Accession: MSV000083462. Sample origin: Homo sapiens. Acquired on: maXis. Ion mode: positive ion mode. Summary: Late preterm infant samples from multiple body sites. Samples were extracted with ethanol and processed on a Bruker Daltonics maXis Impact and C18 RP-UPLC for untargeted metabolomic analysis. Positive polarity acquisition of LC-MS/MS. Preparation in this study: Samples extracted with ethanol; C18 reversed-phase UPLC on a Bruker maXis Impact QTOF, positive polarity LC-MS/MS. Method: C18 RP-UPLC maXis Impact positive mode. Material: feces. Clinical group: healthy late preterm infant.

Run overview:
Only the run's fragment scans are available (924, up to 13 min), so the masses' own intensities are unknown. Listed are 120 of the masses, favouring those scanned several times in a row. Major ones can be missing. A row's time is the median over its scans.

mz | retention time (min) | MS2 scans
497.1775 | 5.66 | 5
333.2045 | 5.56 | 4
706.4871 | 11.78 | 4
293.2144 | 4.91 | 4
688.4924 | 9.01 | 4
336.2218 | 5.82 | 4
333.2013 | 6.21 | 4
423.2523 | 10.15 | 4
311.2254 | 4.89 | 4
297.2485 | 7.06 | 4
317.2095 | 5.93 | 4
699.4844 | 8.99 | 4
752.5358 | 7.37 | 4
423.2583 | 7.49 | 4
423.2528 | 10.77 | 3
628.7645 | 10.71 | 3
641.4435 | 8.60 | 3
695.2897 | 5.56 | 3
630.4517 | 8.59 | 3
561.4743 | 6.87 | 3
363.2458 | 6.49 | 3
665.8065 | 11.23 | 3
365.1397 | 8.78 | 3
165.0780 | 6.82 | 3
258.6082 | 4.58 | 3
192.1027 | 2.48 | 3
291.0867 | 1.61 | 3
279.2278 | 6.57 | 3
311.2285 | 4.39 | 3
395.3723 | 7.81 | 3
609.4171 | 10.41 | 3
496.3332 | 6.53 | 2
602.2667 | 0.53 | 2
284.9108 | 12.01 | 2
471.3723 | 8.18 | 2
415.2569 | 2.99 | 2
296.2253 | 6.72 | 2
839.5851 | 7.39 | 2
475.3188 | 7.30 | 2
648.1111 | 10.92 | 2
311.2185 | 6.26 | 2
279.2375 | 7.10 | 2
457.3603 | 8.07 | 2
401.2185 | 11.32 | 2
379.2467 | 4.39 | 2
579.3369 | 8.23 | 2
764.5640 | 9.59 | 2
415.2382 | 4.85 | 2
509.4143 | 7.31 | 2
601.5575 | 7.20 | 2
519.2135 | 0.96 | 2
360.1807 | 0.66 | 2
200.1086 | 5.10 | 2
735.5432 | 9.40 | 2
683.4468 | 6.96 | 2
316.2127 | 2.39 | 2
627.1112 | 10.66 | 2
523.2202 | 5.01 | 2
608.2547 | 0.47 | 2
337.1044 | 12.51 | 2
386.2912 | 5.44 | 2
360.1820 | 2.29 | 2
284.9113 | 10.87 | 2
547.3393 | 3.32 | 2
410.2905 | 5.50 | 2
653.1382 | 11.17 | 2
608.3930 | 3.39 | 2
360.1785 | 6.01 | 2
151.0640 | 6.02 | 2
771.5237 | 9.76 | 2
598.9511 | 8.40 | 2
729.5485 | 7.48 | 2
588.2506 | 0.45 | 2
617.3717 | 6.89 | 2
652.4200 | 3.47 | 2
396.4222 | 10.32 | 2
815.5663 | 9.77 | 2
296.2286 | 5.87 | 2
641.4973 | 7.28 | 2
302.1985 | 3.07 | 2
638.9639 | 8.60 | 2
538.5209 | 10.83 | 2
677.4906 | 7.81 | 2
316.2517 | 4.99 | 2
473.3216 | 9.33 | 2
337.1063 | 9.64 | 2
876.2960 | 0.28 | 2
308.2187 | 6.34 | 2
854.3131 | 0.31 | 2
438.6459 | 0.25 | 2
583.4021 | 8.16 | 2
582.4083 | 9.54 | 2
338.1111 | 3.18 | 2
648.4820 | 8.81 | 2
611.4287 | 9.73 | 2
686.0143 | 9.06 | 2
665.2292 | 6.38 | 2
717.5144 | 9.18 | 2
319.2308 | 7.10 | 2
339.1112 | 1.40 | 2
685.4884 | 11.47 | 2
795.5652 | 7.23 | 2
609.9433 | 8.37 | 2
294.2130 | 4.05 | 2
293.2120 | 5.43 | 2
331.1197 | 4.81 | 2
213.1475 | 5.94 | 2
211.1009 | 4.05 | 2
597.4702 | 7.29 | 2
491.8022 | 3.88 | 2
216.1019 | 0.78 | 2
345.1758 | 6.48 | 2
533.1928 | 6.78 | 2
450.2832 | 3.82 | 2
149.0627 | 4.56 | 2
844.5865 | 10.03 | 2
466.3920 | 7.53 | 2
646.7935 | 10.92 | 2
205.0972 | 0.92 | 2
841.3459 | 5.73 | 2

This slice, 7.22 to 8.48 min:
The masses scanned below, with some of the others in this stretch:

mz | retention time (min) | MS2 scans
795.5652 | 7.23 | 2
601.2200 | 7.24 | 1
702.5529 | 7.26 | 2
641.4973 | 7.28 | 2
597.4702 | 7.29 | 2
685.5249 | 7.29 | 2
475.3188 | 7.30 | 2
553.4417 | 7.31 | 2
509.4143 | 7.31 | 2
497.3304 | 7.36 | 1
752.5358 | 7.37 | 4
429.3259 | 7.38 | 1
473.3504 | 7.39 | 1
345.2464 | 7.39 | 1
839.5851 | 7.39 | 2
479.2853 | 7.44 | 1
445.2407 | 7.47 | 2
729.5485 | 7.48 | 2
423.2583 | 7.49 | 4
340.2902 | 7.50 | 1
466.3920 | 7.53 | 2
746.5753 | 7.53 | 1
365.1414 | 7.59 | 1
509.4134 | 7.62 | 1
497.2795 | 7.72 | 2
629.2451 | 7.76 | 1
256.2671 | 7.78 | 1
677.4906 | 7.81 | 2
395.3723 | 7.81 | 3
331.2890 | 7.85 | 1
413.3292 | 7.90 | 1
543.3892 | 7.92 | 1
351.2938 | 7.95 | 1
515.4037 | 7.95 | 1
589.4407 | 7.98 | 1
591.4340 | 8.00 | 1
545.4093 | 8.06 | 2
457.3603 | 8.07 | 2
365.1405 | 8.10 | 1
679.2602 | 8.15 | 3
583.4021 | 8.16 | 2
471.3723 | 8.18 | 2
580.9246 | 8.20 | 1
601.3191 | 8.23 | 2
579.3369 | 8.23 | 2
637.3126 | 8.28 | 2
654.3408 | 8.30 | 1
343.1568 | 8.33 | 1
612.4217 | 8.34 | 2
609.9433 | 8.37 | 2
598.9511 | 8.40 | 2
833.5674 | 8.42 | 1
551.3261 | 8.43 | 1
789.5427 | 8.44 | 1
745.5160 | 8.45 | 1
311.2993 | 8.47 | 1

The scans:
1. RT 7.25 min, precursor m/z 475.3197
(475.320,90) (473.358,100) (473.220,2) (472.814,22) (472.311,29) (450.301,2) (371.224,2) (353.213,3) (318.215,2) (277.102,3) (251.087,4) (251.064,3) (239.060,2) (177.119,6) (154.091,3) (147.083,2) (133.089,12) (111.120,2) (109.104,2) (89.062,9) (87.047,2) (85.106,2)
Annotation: Tentative composition C27H43N2O5+. The call may need more than this one scan. Some main peaks are unassigned, so the spectrum may be mixed.

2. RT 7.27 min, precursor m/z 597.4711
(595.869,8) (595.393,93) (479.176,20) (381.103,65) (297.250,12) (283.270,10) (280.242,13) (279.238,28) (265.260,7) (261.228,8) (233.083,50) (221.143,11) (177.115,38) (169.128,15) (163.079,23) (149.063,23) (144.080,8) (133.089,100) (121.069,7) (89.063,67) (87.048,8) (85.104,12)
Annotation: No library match. Formula: undetermined.

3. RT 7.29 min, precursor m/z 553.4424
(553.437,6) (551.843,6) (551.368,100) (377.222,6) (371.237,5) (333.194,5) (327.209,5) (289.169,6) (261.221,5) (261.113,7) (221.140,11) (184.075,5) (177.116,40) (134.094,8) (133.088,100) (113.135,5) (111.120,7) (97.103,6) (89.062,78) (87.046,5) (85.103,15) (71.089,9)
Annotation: Composition C28H61N2O8+; not identified further. This ion alone may not settle the call.

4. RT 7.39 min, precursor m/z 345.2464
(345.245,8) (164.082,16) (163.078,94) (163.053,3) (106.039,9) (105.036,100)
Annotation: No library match. Tentative formulas, best first: C19H37O3S+ 0.25.

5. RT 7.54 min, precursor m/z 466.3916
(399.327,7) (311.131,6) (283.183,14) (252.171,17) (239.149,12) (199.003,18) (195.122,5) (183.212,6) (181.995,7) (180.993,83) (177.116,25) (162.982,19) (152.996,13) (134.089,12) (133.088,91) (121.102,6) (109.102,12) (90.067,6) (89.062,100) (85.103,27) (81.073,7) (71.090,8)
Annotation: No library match. Formula: undetermined. By mass alone: 121.102 C9H13+, 89.062 C4H9O2+. Often a marker: 89.062 (polyethylene glycol unit); isomers are possible.

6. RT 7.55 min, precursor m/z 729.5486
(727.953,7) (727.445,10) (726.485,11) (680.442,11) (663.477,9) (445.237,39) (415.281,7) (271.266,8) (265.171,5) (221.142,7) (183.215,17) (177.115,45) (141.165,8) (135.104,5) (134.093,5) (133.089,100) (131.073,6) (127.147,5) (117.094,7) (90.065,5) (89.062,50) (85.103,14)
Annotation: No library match. Formula: undetermined. By mass alone: 141.165 C10H21+, 127.147 C9H19+, 89.062 C4H9O2+, 85.103 C6H13+. Often a marker: 89.062 (polyethylene glycol unit); isomers are possible.

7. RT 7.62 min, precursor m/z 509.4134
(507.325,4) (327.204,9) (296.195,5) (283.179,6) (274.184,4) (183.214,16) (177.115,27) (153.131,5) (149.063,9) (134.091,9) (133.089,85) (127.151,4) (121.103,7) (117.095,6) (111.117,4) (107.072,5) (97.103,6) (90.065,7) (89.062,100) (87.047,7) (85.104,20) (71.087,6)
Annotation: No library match. Formula: undetermined. By mass alone: 121.103 C9H13+, 97.103 C7H13+, 71.087 C5H11+.

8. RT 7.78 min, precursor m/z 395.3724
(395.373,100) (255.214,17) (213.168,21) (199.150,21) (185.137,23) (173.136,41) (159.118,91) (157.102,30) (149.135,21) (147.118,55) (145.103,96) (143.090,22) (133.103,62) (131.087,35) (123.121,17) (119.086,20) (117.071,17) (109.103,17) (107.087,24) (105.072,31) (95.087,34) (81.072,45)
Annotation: Tentative composition C29H47+. A better scan would help confirm this.
Peak assignments:
95.087 C7H11+
105.072 C8H9+
107.087 C8H11+
109.103 C8H13+
117.071 C9H9+
119.086 C9H11+
131.087 C10H11+
133.103 C10H13+
145.103 C11H13+
147.118 C11H15+
157.102 C12H13+
159.118 C12H15+
199.150 C15H19+ (C14H28 lost)
255.214 C19H27+ (C10H20 lost)
395.373 C29H47+ precursor

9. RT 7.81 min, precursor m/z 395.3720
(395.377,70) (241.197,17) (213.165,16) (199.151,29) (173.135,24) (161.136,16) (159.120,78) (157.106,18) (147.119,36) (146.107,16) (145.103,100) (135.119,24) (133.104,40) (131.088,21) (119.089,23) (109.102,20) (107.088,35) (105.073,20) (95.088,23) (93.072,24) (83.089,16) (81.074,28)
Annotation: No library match. Formula: undetermined. By mass alone: 109.102 C8H13+, 95.088 C7H11+.

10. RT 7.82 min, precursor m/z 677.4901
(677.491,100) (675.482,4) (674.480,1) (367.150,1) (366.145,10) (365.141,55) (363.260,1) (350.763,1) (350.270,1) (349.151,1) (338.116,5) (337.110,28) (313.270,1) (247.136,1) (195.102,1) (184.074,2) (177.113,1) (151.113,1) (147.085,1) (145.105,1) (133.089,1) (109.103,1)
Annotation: Tentative composition C34H70NaO11+. This ion alone may not settle the call.

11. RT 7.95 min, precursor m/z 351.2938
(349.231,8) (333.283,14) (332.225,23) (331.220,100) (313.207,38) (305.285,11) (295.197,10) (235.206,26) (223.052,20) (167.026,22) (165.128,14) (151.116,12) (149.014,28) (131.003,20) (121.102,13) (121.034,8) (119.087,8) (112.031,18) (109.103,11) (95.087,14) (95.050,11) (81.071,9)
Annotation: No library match. Formula: undetermined. Losses from the precursor: H2O to 333.283. By mass alone: 121.102 C9H13+, 109.103 C8H13+, 95.087 C7H11+, 81.071 C6H9+.

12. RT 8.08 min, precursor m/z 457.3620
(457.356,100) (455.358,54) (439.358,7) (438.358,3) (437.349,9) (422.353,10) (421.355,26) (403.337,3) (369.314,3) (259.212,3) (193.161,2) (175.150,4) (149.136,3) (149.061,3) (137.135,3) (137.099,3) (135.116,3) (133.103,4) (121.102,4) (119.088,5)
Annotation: Tentative composition C30H47O3+. What was isolated is the M+2 isotope of that ion.

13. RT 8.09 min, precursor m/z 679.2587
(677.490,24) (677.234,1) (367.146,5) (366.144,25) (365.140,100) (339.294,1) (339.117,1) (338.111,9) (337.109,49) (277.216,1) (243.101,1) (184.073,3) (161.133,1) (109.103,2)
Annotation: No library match. Tentative formulas, best first: C33H43O15+ 0.43; C31H44NaO15+ 0.09.

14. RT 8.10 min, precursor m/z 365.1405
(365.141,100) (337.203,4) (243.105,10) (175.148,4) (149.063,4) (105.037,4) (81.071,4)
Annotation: Likely formula C20H22O5 ([M+Na]+, ion C20H22NaO5+). Class: Benzene and substituted derivatives. A better scan would help confirm this.
Peak assignments:
81.071 C6H9+
175.148 C13H19+ (C7H3NaO5 lost)
243.105 C15H15O3+ (C5H7NaO2 lost)
365.141 C20H22NaO5+ precursor
Structure candidates for C20H22O5 [M+Na]+, most likely first:
18% Di(propylene glycol) dibenzoate, CC(COCC(C)OC(=O)c1ccccc1)OC(=O)c1ccccc1
14% 2-(2-benzoyloxypropoxy)propyl benzoate, CC(COC(=O)c1ccccc1)OCC(C)OC(=O)c1ccccc1
6% 1-(1-benzoyloxypropoxy)propyl benzoate, CCC(OC(=O)c1ccccc1)OC(CC)OC(=O)c1ccccc1
3% 3-(3-benzoyloxypropoxy)propyl benzoate, O=C(OCCCOCCCOC(=O)c1ccccc1)c1ccccc1
59% not listed

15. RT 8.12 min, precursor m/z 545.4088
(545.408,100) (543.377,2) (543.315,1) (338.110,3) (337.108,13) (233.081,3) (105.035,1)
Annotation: Tentative composition C28H58NaO8+. This ion alone may not settle the call.

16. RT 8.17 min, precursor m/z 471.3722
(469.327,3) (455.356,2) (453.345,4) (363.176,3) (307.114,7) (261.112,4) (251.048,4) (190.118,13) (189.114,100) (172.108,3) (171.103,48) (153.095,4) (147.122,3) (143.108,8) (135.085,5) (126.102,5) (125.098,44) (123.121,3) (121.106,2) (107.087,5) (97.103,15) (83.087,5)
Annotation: Likely formula C27H50O6 ([M+H]+, ion C27H51O6+).
Peak assignments:
83.087 C6H11+
97.103 C7H13+
107.087 C8H11+
125.098 C8H13O+
143.108 C8H15O2+
171.103 C9H15O3+
189.114 C9H17O4+
Structure candidates for C27H50O6 [M+H]+, most likely first:
42% 12-(8-carboxyoctanoyloxy)octadecanoic acid, CCCCCCC(CCCCCCCCCCC(=O)O)OC(=O)CCCCCCCC(=O)O
58% not listed

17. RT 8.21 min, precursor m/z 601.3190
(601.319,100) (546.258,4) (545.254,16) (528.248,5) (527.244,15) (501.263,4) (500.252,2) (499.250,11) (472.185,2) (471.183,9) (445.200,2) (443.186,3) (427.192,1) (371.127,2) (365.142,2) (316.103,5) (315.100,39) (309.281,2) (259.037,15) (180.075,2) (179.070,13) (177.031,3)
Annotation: Tentative composition C28H51NaO10P+. A better scan would help confirm this.
Peak assignments:
309.281 C20H37O2+
371.127 C15H25NaO7P+
527.244 C24H41NaO9P+ (C4H10O lost)
545.254 C24H43NaO10P+ (C4H8 lost)
601.319 C28H51NaO10P+ precursor

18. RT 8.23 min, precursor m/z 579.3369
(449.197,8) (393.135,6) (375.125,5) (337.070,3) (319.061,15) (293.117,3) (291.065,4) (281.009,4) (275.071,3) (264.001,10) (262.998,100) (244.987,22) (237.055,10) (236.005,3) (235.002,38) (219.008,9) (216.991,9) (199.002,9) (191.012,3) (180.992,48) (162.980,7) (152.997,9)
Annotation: Tentative composition C28H52O10P+. A better scan would help confirm this.

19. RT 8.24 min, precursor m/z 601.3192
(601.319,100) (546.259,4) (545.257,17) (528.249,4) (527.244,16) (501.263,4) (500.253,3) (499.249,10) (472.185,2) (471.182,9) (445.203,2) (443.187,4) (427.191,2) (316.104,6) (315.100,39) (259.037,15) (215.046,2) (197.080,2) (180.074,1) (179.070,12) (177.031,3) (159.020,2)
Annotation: Likely formula C28H51O10P ([M+Na]+, ion C28H51NaO10P+). A better scan would help confirm this.
Peak assignments:
471.182 C20H33NaO9P+ (C8H18O lost)
527.244 C24H41NaO9P+ (C4H10O lost)
601.319 C28H51NaO10P+ precursor

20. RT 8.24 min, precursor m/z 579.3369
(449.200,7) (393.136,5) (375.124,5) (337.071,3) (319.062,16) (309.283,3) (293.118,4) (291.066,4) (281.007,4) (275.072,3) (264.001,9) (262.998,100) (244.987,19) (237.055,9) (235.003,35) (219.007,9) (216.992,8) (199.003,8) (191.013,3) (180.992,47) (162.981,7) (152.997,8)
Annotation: Elutes with scan 19, and the two masses fit one molecule, C28H51O10P, as [M+Na]+ there and [M+H]+ here. So this ion is probably C28H52O10P+.

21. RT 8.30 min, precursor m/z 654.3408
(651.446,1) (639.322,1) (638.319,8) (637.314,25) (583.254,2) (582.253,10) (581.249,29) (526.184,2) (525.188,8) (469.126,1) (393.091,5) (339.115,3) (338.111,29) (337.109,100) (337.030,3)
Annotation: Tentative composition C33H54NO8P2+.
Peak assignments:
581.249 C29H43O8P2+ (C4H11N lost)
637.314 C33H51O8P2+ (NH3 lost)
Structure candidates for C33H50O8P2 [M+NH4]+, most likely first:
44% CC(C)(C)c1ccc(OP2(=O)OCC3(CO2)COP(=O)(Oc2ccc(C(C)(C)C)cc2C(C)(C)C)OC3)c(C(C)(C)C)c1
56% not listed

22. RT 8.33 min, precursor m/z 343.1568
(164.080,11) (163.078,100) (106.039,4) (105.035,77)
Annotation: [M+H]+ of C20H22O5; best candidate, uncertain: Di(propylene glycol) dibenzoate, CC(COCC(C)OC(=O)c1ccccc1)OC(=O)c1ccccc1. Class: Benzene and substituted derivatives.
Peak assignments:
105.035 C7H5O+
163.078 C10H11O2+ (C10H12O3 lost)
Structure candidates for C20H22O5 [M+H]+, most likely first:
61% Di(propylene glycol) dibenzoate, CC(COCC(C)OC(=O)c1ccccc1)OC(=O)c1ccccc1
11% 2-(2-benzoyloxypropoxy)propyl benzoate, CC(COC(=O)c1ccccc1)OCC(C)OC(=O)c1ccccc1
10% 3-(3-benzoyloxypropoxy)propyl benzoate, O=C(OCCCOCCCOC(=O)c1ccccc1)c1ccccc1
9% 2-(1-benzoyloxypropan-2-yloxy)propyl benzoate, CC(COC(=O)c1ccccc1)OC(C)COC(=O)c1ccccc1
9% not listed

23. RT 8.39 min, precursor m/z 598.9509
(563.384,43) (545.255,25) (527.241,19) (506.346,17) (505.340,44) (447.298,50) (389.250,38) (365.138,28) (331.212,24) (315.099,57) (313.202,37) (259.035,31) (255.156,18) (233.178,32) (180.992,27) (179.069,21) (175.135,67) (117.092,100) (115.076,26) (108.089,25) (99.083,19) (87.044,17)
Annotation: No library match. Formula: undetermined. By mass alone: 99.083 C6H11O+, 87.044 C4H7O2+.

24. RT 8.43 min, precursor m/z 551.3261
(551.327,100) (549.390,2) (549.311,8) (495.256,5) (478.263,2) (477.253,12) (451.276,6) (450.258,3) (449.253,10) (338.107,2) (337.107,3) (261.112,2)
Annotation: Likely formula C33H43FN2O4 ([M+H]+, ion C33H44FN2O4+). A better scan would help confirm this.
Peak assignments:
261.112 C15H17O4+
449.253 C29H34FO3+ (C4H10N2O lost)
477.253 C29H34FN2O3+ (C4H10O lost)
551.327 C33H44FN2O4+ precursor
Structure candidates for C33H43FN2O4 [M+H]+, most likely first:
27% Cc1nc2c(cc(C3CCC(C)(C)CC3)n2C)c(-c2cc(F)c3c(c2C)CCCO3)c1C(OC(C)(C)C)C(=O)O
73% not listed

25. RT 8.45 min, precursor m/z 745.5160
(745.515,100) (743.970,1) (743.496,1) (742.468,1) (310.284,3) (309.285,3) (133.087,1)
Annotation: Tentative composition C38H74NaO12+. This ion alone may not settle the call.

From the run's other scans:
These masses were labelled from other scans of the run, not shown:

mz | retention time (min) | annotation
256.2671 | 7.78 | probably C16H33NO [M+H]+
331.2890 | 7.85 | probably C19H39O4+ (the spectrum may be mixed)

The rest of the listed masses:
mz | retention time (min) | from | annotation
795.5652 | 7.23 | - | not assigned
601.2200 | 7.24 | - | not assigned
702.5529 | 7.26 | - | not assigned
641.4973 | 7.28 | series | likely a PEG-type polymer or detergent, in a series 44.026 Da apart in neutral mass
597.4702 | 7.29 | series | likely a PEG-type polymer or detergent, in a series 44.026 Da apart in neutral mass
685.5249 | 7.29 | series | likely a PEG-type polymer or detergent, in a series 44.026 Da apart in neutral mass
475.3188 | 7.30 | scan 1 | tentatively C27H43N2O5+ (the spectrum may be mixed)
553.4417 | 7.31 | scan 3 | probably C28H61N2O8+
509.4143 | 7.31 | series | likely a PEG-type polymer or detergent, in a series 44.026 Da apart in neutral mass
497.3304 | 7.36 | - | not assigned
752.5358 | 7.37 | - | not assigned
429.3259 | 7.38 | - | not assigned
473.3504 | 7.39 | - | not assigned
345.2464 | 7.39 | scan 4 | not assigned
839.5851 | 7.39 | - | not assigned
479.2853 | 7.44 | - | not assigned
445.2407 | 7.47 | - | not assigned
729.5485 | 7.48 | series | likely a PEG-type polymer or detergent, in a series 44.026 Da apart in neutral mass
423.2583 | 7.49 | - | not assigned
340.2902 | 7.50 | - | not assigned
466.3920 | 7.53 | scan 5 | not assigned
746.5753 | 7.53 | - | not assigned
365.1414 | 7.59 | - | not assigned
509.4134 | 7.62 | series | likely a PEG-type polymer or detergent, in a series 44.026 Da apart in neutral mass
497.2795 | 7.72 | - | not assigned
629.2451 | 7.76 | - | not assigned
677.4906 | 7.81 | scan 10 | tentatively C34H70NaO11+
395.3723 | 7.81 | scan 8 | tentatively C29H47+
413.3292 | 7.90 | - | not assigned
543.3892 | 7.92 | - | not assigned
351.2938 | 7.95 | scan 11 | not assigned
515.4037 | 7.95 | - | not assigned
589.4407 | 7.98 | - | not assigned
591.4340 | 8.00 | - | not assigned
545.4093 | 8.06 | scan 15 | tentatively C28H58NaO8+
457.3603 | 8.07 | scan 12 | perhaps an isotope peak of C30H47O3+
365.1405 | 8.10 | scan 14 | probably C20H22O5 [M+Na]+
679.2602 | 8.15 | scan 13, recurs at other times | not assigned (perhaps background, or a peak's tail)
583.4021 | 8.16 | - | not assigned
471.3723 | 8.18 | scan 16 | probably C27H50O6 [M+H]+
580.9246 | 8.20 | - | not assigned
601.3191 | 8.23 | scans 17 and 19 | probably C28H51O10P [M+Na]+
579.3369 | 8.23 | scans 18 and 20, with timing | probably [M+H]+ of the molecule that gives 601.3191 (C28H51O10P)
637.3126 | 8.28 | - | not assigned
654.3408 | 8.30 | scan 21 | tentatively C33H54NO8P2+
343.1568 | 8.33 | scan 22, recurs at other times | tentatively Di(propylene glycol) dibenzoate, C20H22O5 [M+H]+, usually a lab contaminant (perhaps background, or a peak's tail)
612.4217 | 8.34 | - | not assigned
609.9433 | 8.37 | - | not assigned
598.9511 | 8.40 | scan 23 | not assigned
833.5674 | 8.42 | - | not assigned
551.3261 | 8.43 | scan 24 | probably C33H43FN2O4 [M+H]+
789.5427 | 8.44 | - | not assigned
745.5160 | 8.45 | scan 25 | tentatively C38H74NaO12+
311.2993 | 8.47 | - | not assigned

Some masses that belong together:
- At 8.23 min, 2 masses probably come from one molecule, C28H51O10P: 601.3191 [M+Na]+ and 579.3369 [M+H]+.